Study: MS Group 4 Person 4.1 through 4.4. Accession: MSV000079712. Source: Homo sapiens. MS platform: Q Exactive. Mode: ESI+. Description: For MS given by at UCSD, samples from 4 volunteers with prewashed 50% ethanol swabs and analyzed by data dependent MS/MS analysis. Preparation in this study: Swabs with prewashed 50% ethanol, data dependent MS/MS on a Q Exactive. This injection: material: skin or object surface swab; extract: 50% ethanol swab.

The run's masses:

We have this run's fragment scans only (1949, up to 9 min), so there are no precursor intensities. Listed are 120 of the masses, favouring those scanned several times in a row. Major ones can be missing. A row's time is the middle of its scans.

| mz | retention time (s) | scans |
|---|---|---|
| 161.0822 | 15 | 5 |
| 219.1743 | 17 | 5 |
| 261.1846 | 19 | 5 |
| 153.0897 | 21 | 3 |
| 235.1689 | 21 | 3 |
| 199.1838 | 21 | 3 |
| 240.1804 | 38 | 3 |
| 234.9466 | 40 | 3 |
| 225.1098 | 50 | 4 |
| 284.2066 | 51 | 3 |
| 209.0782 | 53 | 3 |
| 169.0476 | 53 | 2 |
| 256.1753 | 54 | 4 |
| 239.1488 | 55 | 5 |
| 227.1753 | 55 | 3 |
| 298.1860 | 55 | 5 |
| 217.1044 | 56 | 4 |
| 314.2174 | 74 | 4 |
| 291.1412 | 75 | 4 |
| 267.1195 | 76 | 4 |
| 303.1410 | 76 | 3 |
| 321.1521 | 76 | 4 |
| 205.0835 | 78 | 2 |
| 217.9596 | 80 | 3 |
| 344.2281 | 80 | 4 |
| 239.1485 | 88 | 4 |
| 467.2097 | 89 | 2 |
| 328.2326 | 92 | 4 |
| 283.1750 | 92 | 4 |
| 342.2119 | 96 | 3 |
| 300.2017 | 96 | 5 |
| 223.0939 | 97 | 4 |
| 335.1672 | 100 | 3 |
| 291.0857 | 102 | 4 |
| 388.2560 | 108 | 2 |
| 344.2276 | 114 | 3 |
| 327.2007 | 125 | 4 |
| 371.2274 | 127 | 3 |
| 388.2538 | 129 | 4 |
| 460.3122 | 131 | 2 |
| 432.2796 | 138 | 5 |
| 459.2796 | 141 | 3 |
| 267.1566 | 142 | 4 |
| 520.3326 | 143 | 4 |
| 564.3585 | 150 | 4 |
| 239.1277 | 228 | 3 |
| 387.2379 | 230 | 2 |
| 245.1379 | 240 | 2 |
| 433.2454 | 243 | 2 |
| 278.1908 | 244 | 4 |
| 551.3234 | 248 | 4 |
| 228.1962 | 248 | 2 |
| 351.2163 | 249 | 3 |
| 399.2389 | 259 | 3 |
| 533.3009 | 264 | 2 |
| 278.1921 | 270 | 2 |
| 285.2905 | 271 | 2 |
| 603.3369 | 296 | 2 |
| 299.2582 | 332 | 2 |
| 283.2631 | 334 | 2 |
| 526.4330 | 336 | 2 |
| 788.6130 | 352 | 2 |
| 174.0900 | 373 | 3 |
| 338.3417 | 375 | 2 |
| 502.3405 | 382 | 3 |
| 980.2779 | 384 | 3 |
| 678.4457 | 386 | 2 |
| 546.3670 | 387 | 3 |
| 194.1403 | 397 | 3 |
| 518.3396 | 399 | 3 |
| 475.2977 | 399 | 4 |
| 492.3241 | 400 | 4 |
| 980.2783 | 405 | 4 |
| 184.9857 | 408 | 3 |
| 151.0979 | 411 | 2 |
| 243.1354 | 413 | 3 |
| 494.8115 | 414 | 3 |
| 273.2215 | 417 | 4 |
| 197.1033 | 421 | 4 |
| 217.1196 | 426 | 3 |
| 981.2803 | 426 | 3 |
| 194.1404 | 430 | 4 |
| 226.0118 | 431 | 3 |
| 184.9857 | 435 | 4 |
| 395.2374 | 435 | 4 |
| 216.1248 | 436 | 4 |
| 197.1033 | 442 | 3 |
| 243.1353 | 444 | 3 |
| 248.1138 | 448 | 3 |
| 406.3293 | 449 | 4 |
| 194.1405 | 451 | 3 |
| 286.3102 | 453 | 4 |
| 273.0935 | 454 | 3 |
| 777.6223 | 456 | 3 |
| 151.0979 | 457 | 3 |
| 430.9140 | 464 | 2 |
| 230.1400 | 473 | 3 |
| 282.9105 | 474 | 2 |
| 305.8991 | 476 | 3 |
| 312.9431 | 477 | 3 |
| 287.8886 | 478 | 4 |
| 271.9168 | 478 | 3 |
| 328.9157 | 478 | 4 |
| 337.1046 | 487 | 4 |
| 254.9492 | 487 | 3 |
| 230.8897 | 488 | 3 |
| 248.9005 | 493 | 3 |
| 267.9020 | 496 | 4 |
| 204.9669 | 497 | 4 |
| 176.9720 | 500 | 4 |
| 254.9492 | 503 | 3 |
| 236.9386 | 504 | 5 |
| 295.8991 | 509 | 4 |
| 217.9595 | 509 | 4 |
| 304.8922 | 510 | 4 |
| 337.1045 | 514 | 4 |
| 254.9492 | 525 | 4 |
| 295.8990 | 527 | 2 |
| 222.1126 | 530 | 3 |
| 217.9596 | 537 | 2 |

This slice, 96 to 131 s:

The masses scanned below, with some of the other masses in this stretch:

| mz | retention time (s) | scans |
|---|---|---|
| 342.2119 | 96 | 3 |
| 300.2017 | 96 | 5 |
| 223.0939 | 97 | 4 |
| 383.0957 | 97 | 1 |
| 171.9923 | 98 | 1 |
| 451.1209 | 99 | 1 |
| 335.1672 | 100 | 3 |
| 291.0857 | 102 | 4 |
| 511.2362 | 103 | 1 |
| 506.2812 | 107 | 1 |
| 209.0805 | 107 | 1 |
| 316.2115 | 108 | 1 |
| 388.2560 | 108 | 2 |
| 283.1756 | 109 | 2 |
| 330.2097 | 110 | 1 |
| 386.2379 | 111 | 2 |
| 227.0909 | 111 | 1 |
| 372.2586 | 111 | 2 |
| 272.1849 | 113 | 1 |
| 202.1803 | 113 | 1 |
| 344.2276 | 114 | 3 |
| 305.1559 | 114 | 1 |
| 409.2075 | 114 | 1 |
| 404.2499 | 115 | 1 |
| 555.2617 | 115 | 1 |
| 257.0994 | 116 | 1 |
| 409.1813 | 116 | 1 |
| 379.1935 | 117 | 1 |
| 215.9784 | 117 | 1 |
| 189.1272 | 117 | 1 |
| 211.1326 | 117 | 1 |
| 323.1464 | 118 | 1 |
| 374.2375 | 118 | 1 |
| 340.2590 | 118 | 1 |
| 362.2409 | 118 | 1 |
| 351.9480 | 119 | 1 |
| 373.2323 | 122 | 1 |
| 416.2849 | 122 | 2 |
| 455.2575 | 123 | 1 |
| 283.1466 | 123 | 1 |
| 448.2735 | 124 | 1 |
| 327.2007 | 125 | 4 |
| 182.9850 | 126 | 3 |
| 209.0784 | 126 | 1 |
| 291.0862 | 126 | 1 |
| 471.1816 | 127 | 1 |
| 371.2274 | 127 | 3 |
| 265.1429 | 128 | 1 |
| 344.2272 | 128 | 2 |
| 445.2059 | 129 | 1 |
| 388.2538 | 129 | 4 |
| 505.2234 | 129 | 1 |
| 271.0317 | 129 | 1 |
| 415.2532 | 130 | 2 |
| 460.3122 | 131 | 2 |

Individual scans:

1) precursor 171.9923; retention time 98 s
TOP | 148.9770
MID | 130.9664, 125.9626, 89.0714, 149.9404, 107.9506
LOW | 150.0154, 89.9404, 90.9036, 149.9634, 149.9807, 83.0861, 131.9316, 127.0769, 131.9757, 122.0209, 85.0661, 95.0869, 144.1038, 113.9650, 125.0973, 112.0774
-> Likely inorganic or metal-containing ion. Confidence 0.80.

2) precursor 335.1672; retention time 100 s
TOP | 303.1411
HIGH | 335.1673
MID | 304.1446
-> Precursor loses CH4O to 303.1411. Candidate ion formulas, none certain: C19H27O3S+ 0.11.

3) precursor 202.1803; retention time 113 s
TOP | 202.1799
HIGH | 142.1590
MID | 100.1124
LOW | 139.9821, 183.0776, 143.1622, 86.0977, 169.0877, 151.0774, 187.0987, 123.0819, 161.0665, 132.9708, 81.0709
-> Ion formula C11H24NO2+; adduct and structure open. A better scan would help confirm this. Confidence 0.90.

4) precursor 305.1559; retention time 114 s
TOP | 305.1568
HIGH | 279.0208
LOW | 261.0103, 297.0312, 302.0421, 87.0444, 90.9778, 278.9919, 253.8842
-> Ion formula C12H26NaO7+; adduct and structure open. Another ion of the same compound would help confirm this.

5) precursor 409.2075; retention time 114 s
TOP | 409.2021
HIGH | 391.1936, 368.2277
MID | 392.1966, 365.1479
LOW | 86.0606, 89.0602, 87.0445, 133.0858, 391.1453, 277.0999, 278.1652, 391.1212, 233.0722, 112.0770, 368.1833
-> By mass alone: 89.0602 C4H9O2+, 87.0445 C4H7O2+, 86.0606 C4H8NO+.

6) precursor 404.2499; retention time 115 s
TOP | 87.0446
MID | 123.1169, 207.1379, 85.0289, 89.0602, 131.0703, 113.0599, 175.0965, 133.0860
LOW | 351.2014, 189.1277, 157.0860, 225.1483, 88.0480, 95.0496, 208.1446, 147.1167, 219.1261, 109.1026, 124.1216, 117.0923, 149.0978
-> Tentative composition C16H38NO10+. Another ion of the same compound would help confirm this. Confidence 0.56.
Fragment ions: 85.0289 = C4H5O2+; 87.0446 = C4H7O2+; 89.0602 = C4H9O2+; 113.0599 = C6H9O2+; 123.1169 = C9H15+; 131.0703 = C6H11O3+; 157.0860 = C8H13O3+; 175.0965 = C8H15O4+; 189.1277 = C13H17O+; 207.1379 = C13H19O2+; 225.1483 = C13H21O3+; 351.2014 = C16H31O8+ loss of 2 H2O + NH3

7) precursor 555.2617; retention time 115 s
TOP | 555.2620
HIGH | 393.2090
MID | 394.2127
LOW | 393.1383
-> C22H44NaO14+; most likely C22H44O14 as [M+Na]+. No structure assigned. Confidence 0.78.
Fragment ions: 393.2090 = C16H34NaO9+; 555.2620 = C22H44NaO14+ precursor
Candidates for C22H44O14 [M+Na]+, with the chance of each: 0.18 OCCOCCOCCOCCOCCOCCOCCOCCOC1OC(CO)C(O)C(O)C1O (in silico); 0.82 other

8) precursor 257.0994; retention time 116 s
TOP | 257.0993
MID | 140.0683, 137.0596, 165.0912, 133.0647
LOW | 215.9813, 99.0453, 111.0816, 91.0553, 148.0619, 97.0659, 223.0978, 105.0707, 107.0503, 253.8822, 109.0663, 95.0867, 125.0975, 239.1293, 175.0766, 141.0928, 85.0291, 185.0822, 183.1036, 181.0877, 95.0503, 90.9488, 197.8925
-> C10H18NaO6+; most likely C10H18O6 as [M+Na]+. No structure assigned. Another ion of the same compound would help confirm this. Confidence 0.90.
Fragment ions: 85.0291 = C4H5O2+; 91.0553 = C7H7+; 95.0503 = C6H7O+; 95.0867 = C7H11+; 97.0659 = C6H9O+; 105.0707 = C8H9+; 107.0503 = C7H7O+; 111.0816 = C7H11O+; 133.0647 = C9H9O+; 137.0596 = C8H9O2+; 165.0912 = C10H13O2+; 185.0822 = C9H13O4+; 257.0993 = C10H18NaO6+ precursor

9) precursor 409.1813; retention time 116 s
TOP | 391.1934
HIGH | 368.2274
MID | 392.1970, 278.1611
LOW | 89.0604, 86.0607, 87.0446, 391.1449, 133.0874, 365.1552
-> By mass alone: 89.0604 C4H9O2+, 87.0446 C4H7O2+, 86.0607 C4H8NO+.

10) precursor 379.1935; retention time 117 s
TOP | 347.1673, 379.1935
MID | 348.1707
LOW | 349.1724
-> Tentative composition C22H24FN4O+. Confidence 0.56.
Fragment ions: 347.1673 = C21H20FN4+ loss of CH4O; 379.1935 = C22H24FN4O+ precursor

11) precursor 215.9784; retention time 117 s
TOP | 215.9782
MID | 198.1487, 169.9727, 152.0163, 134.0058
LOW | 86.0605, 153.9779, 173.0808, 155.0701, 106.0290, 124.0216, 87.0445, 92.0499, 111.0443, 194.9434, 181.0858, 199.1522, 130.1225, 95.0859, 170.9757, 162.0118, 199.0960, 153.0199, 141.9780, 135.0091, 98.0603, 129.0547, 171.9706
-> Ion formula C7H6NO3S2+; adduct and structure open. Confidence 1.00.
Fragment ions: 92.0499 = C6H6N+; 106.0290 = C6H4NO+; 124.0216 = C6H6NS+ loss of CO3S; 134.0058 = C7H4NS+ loss of H2O3S; 141.9780 = C5H4NS2+ loss of C2H2O3; 152.0163 = C7H6NOS+ loss of O2S; 153.9779 = C6H4NS2+ loss of CH2O3; 169.9727 = C6H4NOS2+ loss of CH2O2; 215.9782 = C7H6NO3S2+ precursor

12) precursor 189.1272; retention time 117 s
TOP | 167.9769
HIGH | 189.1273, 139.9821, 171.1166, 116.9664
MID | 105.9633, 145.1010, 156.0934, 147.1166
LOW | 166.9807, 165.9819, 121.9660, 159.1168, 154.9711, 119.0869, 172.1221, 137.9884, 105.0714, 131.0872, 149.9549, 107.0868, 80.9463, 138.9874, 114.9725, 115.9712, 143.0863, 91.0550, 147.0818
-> Tentative composition C13H17O+. Much of the strong signal is not assigned to this ion.

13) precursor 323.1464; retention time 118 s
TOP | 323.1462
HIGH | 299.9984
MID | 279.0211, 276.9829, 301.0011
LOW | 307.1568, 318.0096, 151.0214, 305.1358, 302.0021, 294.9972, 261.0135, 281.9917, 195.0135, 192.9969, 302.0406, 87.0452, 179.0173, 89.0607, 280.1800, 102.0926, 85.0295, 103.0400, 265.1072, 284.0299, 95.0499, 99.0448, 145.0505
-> Tentative composition C15H24NaO6+. A better scan would help confirm this.

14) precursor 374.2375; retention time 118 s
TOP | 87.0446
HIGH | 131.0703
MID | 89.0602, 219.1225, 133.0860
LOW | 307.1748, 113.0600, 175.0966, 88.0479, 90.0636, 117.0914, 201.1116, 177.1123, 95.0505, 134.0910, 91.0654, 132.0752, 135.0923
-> By mass alone: 89.0602 C4H9O2+, 87.0446 C4H7O2+. Commonly read as 89.0602 (polyethylene glycol unit), though other structures fit. Candidate ion formulas, none certain: C19H36NO4S+ 0.16.

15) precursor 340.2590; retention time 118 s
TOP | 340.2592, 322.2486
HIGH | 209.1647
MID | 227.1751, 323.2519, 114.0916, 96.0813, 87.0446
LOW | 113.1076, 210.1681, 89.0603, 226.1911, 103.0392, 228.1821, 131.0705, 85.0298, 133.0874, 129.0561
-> Likely O=C1CCCCCNC(=O)CCCCCNC(=O)CCCCCN1 (C18H33N3O3, [M+H]+). Confidence 0.73.
Fragment ions: 87.0446 = C4H7O2+; 96.0813 = C6H10N+; 103.0392 = C4H7O3+; 113.1076 = C6H13N2+; 114.0916 = C6H12NO+; 131.0705 = C6H11O3+; 209.1647 = C12H21N2O+; 226.1911 = C12H24N3O+; 227.1751 = C12H23N2O2+; 322.2486 = C18H32N3O2+ loss of H2O; 340.2592 = C18H34N3O3+ precursor
Candidates for C18H33N3O3 [M+H]+, with the chance of each: 0.73 O=C1CCCCCNC(=O)CCCCCNC(=O)CCCCCN1; 0.27 other

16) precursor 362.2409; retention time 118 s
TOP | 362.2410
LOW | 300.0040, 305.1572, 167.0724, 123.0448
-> Appears at about the same time as scan 15, and together they fit one molecule, C18H33N3O3, as [M+H]+ there and [M+Na]+ here. That would make the ion C18H33N3NaO3+.

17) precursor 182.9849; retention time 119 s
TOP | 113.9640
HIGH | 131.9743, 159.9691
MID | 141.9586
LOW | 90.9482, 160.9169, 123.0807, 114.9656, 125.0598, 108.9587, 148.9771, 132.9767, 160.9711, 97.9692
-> Likely inorganic or metal-containing ion. Confidence 0.80.

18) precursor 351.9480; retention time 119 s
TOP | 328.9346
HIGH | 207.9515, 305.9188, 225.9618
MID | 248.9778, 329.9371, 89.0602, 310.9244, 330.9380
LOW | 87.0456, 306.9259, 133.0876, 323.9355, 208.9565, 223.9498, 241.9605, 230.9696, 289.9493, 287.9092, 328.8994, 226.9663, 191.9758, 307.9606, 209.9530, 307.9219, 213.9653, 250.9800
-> Likely inorganic or metal-containing ion. Confidence 0.65.

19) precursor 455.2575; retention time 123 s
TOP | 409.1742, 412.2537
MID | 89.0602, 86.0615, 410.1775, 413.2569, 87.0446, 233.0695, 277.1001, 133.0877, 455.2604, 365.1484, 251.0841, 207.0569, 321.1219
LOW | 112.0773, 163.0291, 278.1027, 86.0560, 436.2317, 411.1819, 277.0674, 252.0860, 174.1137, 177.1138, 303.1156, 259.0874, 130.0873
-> Precursor loses HNCO to 412.2537. By mass alone: 89.0602 C4H9O2+, 87.0446 C4H7O2+. Commonly read as 89.0602 (polyethylene glycol unit), though other structures fit.

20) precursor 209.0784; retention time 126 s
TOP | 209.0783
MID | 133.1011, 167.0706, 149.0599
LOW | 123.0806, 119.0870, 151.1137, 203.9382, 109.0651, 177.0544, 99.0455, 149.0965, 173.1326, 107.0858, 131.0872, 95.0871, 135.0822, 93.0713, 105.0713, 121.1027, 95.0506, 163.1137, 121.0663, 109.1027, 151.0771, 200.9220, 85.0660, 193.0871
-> By mass alone: 107.0858 C8H11+.

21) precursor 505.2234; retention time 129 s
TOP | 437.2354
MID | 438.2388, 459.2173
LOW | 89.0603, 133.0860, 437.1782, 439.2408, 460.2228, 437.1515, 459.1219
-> Precursor loses CH2O2 to 459.2173. By mass alone: 89.0603 C4H9O2+.

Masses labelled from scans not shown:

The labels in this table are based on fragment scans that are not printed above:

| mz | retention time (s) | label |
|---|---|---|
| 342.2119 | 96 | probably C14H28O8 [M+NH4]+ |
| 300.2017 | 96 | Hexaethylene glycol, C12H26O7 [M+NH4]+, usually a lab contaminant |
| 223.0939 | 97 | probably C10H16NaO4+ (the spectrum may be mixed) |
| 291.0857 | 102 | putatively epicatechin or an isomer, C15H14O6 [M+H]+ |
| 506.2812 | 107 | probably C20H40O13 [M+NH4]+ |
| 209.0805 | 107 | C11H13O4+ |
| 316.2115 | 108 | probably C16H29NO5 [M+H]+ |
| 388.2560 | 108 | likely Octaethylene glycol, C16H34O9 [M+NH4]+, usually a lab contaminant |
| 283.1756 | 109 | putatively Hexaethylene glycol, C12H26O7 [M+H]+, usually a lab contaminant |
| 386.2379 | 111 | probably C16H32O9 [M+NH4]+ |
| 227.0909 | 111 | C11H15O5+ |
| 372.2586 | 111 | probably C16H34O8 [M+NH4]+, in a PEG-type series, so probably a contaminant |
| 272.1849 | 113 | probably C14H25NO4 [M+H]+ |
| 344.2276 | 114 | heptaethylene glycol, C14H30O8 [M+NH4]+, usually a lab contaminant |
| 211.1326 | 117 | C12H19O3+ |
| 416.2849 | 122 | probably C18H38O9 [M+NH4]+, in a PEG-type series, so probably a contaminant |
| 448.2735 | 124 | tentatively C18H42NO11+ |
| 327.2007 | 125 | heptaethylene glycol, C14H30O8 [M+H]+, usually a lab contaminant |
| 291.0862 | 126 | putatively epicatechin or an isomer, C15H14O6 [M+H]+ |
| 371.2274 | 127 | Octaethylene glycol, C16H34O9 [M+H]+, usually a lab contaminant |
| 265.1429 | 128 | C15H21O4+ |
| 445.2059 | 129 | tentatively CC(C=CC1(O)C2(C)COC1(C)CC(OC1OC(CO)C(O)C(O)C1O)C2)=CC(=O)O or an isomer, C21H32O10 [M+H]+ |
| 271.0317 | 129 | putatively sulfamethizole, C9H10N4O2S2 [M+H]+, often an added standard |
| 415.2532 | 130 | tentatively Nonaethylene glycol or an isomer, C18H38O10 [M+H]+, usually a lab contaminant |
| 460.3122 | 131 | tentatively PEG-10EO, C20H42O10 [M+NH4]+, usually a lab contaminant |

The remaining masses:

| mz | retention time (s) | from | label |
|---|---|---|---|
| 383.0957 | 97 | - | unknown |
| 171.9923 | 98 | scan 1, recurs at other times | probably an inorganic or metal-containing ion (perhaps background, or a peak's tail) |
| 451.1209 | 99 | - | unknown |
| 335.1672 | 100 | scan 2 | unknown |
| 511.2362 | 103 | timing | probably [M+Na]+ of the molecule that gives 506.2812 (C20H40O13) |
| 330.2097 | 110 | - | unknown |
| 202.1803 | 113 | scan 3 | probably C11H24NO2+ |
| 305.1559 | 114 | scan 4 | probably C12H26NaO7+ |
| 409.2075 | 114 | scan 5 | unknown |
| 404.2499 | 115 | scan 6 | tentatively C16H38NO10+ |
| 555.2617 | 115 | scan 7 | probably C22H44O14 [M+Na]+ |
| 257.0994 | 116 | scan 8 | probably C10H18O6 [M+Na]+ |
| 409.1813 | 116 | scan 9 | unknown |
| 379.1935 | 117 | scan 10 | tentatively C22H24FN4O+ |
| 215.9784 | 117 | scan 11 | C7H6NO3S2+ |
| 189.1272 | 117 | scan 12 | tentatively C13H17O+ (the spectrum may be mixed) |
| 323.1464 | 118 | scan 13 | tentatively C15H24NaO6+ |
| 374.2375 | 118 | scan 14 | unknown |
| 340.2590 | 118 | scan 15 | likely O=C1CCCCCNC(=O)CCCCCNC(=O)CCCCCN1, C18H33N3O3 [M+H]+, usually a lab contaminant |
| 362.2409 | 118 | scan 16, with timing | probably [M+Na]+ of the molecule that gives 340.2590 (likely O=C1CCCCCNC(=O)CCCCCNC(=O)CCCCCN1), usually a lab contaminant |
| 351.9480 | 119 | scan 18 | probably an inorganic or metal-containing ion |
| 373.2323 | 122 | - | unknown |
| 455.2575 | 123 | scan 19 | unknown |
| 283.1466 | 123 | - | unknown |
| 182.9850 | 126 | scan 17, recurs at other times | probably an inorganic or metal-containing ion (perhaps background, or a peak's tail) |
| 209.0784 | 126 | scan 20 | unknown |
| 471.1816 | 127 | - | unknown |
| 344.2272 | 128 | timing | probably [M+NH4]+ of the molecule that gives 327.2007 (heptaethylene glycol), usually a lab contaminant |
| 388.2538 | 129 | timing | probably [M+NH4]+ of the molecule that gives 371.2274 (Octaethylene glycol), usually a lab contaminant |
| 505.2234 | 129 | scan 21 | unknown |

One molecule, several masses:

- At 107 s, 2 masses probably come from one molecule, C20H40O13: 506.2812 [M+NH4]+ and 511.2362 [M+Na]+.
- At 118 s, 2 masses probably come from one molecule, likely O=C1CCCCCNC(=O)CCCCCNC(=O)CCCCCN1 (C18H33N3O3), usually a lab contaminant: 340.2590 [M+H]+ and 362.2409 [M+Na]+.
- At 125 s, 2 masses probably come from one molecule, heptaethylene glycol (C14H30O8), usually a lab contaminant: 327.2007 [M+H]+ and 344.2272 [M+NH4]+.
- At 127 s, 2 masses probably come from one molecule, Octaethylene glycol (C16H34O9), usually a lab contaminant: 371.2274 [M+H]+ and 388.2538 [M+NH4]+.